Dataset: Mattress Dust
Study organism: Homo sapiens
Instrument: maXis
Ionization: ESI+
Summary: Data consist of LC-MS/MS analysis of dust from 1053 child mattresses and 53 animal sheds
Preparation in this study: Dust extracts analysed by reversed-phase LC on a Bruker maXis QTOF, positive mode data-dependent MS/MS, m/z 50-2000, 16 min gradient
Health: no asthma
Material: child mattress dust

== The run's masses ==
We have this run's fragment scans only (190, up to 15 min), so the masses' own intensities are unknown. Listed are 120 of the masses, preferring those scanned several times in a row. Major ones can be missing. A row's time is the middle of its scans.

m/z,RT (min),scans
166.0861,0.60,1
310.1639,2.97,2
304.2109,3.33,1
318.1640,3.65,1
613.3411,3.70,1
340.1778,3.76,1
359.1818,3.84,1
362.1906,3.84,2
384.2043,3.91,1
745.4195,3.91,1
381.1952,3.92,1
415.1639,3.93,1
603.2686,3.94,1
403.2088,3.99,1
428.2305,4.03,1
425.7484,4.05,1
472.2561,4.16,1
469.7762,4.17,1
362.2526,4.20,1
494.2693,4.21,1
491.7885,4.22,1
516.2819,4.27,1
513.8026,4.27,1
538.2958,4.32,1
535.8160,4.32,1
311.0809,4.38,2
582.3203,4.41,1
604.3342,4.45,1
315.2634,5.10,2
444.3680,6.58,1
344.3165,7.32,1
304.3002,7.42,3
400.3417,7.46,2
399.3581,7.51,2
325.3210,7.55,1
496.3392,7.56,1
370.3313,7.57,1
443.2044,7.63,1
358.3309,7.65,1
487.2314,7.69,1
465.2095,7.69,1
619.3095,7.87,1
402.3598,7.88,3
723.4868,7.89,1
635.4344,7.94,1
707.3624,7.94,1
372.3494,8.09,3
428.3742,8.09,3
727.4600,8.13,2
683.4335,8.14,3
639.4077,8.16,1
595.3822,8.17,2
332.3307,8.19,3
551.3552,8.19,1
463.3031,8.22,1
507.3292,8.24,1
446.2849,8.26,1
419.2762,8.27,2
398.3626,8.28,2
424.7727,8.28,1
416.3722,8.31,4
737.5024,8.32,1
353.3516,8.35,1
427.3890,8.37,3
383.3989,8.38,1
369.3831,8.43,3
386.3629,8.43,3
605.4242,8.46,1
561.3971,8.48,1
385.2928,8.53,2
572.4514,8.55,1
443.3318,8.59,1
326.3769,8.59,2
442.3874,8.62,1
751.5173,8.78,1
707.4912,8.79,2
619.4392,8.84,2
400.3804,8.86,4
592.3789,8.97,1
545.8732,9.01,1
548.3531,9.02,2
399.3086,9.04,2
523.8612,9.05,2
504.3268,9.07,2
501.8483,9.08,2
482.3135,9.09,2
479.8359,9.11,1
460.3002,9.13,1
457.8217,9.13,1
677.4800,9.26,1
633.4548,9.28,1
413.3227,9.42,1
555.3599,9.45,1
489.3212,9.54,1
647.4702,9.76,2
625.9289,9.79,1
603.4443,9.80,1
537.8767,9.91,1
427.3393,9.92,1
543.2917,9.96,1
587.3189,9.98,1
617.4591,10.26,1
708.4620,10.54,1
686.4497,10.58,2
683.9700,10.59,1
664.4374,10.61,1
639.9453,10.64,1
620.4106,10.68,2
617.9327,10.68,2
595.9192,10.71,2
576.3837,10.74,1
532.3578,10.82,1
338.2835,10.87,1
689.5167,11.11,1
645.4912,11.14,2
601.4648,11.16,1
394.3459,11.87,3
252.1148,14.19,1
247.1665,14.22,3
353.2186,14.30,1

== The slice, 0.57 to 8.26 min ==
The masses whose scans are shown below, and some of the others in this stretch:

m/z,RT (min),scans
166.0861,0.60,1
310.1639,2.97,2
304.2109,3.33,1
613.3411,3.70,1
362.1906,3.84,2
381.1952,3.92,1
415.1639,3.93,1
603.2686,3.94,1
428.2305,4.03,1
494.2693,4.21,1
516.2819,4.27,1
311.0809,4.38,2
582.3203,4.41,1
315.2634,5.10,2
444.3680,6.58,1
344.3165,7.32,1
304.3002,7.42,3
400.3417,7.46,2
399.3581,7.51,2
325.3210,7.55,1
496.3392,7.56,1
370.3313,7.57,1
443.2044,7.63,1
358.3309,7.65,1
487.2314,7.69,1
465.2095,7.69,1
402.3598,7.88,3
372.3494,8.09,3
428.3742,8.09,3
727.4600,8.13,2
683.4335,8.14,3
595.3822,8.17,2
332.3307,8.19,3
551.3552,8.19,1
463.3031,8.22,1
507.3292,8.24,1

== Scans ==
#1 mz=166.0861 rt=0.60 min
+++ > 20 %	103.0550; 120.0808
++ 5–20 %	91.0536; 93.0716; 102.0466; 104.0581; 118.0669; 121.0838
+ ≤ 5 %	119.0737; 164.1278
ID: Tentatively Phenylalanine, NC(Cc1ccccc1)C(=O)O or a related isomer (C9H11NO2, [M+H]+).
Structure candidates for C9H11NO2 [M+H]+, most likely first: Phenylalanine, NC(Cc1ccccc1)C(=O)O 0.35; other 0.65
Annotated peaks: 120.0808: C8H10N+ (loss of CH2O2); 118.0669: C8H8N+ (loss of CH4O2); 103.0550: C8H7+ (loss of CH5NO2); 93.0716: C7H9+ (loss of C2H3NO2); 91.0536: C7H7+ (loss of C2H5NO2)

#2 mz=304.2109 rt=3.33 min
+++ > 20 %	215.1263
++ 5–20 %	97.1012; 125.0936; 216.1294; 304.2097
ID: Ion C15H30NO5+, likely [M]+ of C15H30NO5; structure open.
Structure candidates for C15H30NO5 [M]+, most likely first: C[N+](C)(CCO)CCOC(=O)CCCCCCCC(=O)O (in silico) 0.18; other 0.82
Annotated peaks: 304.2097: C15H30NO5+ precursor; 215.1263: C11H19O4+ (loss of C4H11NO); 97.1012: C7H13+

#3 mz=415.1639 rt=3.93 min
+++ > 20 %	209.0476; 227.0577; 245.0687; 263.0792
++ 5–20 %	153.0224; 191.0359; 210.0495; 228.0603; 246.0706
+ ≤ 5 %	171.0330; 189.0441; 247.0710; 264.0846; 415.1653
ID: Tentative formulas, best first: C17H27N4O6S+ 0.10.

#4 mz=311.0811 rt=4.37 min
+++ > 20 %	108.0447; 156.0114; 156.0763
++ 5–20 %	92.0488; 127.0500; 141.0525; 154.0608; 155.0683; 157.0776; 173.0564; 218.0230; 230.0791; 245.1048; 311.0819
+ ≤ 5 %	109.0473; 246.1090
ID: Likely Sulfadimethoxine, COc1cc(NS(=O)(=O)c2ccc(N)cc2)nc(OC)n1 (C12H14N4O4S, [M+H]+).
Structure candidates for C12H14N4O4S [M+H]+, most likely first: Sulfadimethoxine, COc1cc(NS(=O)(=O)c2ccc(N)cc2)nc(OC)n1 0.78; sulphamoprine, COc1cc(OC)nc(NS(=O)(=O)c2ccc(N)cc2)n1 0.09; Sulfadoxine, COc1ncnc(NS(=O)(=O)c2ccc(N)cc2)c1OC 0.05; other 0.08
Annotated peaks: 311.0819: C12H15N4O4S+ precursor; 245.1048: C12H13N4O2+ (loss of H2O2S); 218.0230: C6H8N3O4S+ (*S(=O)(=O)Nc1cc(OC)nc(OC)n1); 173.0564: C6H9N2O4+ (loss of C6H6N2S); 156.0763: C6H10N3O2+ (*Nc1cc(OC)nc(OC)n1); 156.0114: C6H6NO2S+ (*S(=O)(=O)c1ccc(N)cc1); 154.0608: C6H8N3O2+ (*Nc1cc(OC)nc(OC)n1); 127.0500: C5H7N2O2+ (loss of C7H8N2O2S); 108.0447: C6H6NO+; 92.0488: C6H6N+ (*c1ccc(N)cc1)

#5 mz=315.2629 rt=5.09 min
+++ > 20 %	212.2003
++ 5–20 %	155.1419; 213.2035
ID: [M+H]+ of C17H34N2O3; best candidate, uncertain: 2-[3-(decanoylamino)propyl-dimethylazaniumyl]acetate, CCCCCCCCCC(=O)NCCC[N+](C)(C)CC(=O)[O-].
Structure candidates for C17H34N2O3 [M+H]+, most likely first: 2-[3-(decanoylamino)propyl-dimethylazaniumyl]acetate, CCCCCCCCCC(=O)NCCC[N+](C)(C)CC(=O)[O-] 0.54; other 0.46
Annotated peaks: 212.2003: C13H26NO+ (loss of C4H9NO2); 155.1419: C10H19O+ (loss of C7H16N2O2)

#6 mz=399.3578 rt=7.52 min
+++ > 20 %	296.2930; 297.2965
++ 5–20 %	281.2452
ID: Likely pendecamaine, CCCCCCCCCCCCCCCC(=O)NCCC[N+](C)(C)CC(=O)[O-] or a close isomer (C23H46N2O3, [M+H]+).
Annotated peaks: 296.2930: C19H38NO+ (loss of C4H9NO2); 281.2452: C18H33O2+ (loss of C5H14N2O)

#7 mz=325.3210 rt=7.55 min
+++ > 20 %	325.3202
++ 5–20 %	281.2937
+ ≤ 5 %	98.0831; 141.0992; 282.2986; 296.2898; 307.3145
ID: Ion formula C20H41N2O+; adduct and structure open. A better scan would help confirm this.
Structure candidates, most likely first: 1-(2-pentadecyl-2,4-dihydroimidazol-3-yl)ethanol, CCCCCCCCCCCCCCCC1N=CCN1C(C)O as [M+H]+ 0.16; 2-(2-pentadecyl-4,5-dihydroimidazol-1-yl)ethanol, CCCCCCCCCCCCCCCC1=NCCN1CCO as [M+H]+ 0.07; CCCCCCCCCCCCCCC1=NCC[N+]1(C)CCO as [M]+ 0.06; other 0.71
Annotated peaks: 325.3202: C20H41N2O+ precursor; 281.2937: C18H37N2+ (loss of C2H4O)

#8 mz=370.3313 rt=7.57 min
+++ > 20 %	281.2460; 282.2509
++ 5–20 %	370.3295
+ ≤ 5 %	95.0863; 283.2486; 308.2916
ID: Ion C22H44NO3+, likely [M]+ of C22H44NO3; structure open.
Structure candidates for C22H44NO3 [M]+, most likely first: CCCCCCC=CCCCCCCCC(=O)OCC[N+](C)(C)CCO (in silico) 0.19; other 0.81
Annotated peaks: 370.3295: C22H44NO3+ precursor; 281.2460: C18H33O2+ (loss of C4H11NO); 95.0863: C7H11+

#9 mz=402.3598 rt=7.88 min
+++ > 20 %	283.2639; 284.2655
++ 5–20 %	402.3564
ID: Likely 2-hexadecanoyloxyethyl-bis(2-hydroxyethyl)-methylazanium, CCCCCCCCCCCCCCCC(=O)OCC[N+](C)(CCO)CCO or a close isomer (C23H48NO4, [M]+).
Annotated peaks: 402.3564: C23H48NO4+ precursor; 283.2639: C18H35O2+ (loss of C5H13NO2)

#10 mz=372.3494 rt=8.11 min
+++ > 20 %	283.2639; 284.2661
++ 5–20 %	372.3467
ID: Tentatively 2-hexadecanoyloxyethyl-(2-hydroxyethyl)-dimethylazanium, CCCCCCCCCCCCCCCC(=O)OCC[N+](C)(C)CCO or a related isomer (C22H46NO3, [M]+).
Annotated peaks: 372.3467: C22H46NO3+ precursor; 283.2639: C18H35O2+ (loss of C4H11NO)

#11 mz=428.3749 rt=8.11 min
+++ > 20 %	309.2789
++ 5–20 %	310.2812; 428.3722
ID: Tentatively CCCCCCCCC=CCCCCCCCC(=O)OCC[N+](C)(CCO)CCO or a related isomer (C25H50NO4, [M]+).
Annotated peaks: 428.3722: C25H50NO4+ precursor; 309.2789: C20H37O2+ (loss of C5H13NO2)

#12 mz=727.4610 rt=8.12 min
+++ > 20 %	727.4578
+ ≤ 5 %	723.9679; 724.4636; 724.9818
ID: Ion formula C37H68NaO12+; adduct and structure open. This ion alone may not settle the call.

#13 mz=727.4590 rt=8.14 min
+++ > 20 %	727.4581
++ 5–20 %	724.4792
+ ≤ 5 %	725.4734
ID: Ion formula C37H68NaO12+; adduct and structure open. This ion alone may not settle the call.

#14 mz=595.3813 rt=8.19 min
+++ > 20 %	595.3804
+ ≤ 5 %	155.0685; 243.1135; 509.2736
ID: Ion formula probably C33H55O9+. A better scan would help confirm this.
Annotated peaks: 595.3804: C33H55O9+ precursor; 509.2736: C27H41O9+ (loss of C6H14); 155.0685: C8H11O3+

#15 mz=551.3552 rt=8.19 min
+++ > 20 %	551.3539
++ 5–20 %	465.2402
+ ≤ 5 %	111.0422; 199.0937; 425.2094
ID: Ion C29H52NaO8+, likely [M+Na]+ of C29H52O8; structure open.
Structure candidates for C29H52O8 [M+Na]+, most likely first: CCCCCCC(C)(C)c1ccc(OCCOCCOCCOCCOCCOCCOCCO)cc1 0.46; other 0.54
Annotated peaks: 551.3539: C29H52NaO8+ precursor; 465.2402: C23H38NaO8+ (loss of C6H14); 425.2094: C20H34NaO8+ (loss of C9H18); 199.0937: C8H16NaO4+

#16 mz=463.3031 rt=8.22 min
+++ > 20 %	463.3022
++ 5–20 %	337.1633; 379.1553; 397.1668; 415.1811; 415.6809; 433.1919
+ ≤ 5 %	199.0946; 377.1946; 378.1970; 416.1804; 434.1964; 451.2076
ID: Ion formula probably C25H44NaO6+. This ion alone may not settle the call.

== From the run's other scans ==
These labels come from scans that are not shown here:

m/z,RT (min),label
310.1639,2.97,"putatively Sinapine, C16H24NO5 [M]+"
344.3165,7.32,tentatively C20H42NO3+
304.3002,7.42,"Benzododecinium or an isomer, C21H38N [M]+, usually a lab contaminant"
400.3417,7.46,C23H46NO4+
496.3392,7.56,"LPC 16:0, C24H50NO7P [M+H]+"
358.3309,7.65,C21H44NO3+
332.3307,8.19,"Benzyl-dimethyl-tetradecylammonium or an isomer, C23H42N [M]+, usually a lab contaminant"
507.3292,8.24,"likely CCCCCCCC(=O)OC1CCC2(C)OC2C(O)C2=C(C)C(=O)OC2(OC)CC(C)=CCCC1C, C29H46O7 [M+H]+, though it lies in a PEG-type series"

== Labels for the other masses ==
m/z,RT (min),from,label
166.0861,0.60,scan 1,"tentatively Phenylalanine or an isomer, C9H11NO2 [M+H]+"
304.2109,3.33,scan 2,probably C15H30NO5 [M]+
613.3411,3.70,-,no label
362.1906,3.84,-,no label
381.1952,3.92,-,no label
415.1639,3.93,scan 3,no label
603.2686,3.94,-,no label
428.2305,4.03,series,"likely a PEG-type polymer or detergent, in a series 44.026 Da apart in neutral mass"
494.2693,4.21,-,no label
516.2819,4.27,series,"likely a PEG-type polymer or detergent, in a series 44.026 Da apart in neutral mass"
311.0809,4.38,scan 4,"likely Sulfadimethoxine, C12H14N4O4S [M+H]+, often an added standard"
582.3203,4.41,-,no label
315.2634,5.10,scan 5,"tentatively 2-[3-(decanoylamino)propyl-dimethylazaniumyl]acetate, C17H34N2O3 [M+H]+, usually a lab contaminant"
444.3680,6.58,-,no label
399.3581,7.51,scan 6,"likely pendecamaine or an isomer, C23H46N2O3 [M+H]+, usually a lab contaminant"
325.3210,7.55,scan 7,probably C20H41N2O+
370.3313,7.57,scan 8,probably C22H44NO3 [M]+
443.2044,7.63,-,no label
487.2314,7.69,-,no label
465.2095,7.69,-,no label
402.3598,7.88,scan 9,"likely 2-hexadecanoyloxyethyl-bis(2-hydroxyethyl)-methylazanium or an isomer, C23H48NO4 [M]+, usually a lab contaminant"
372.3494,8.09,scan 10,"tentatively 2-hexadecanoyloxyethyl-(2-hydroxyethyl)-dimethylazanium or an isomer, C22H46NO3 [M]+"
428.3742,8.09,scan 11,"tentatively CCCCCCCCC=CCCCCCCCC(=O)OCC[N+](C)(CCO)CCO or an isomer, C25H50NO4 [M]+, usually a lab contaminant"
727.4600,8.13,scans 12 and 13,"probably C37H68NaO12+, in a PEG-type series, so probably a contaminant"
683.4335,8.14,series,"likely a PEG-type polymer or detergent, in a series 44.026 Da apart in neutral mass"
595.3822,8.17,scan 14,"tentatively C33H55O9+, in a PEG-type series, so probably a contaminant"
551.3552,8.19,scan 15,"probably C29H52O8 [M+Na]+, in a PEG-type series, so probably a contaminant"
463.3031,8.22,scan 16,"tentatively C25H44NaO6+, in a PEG-type series, so probably a contaminant"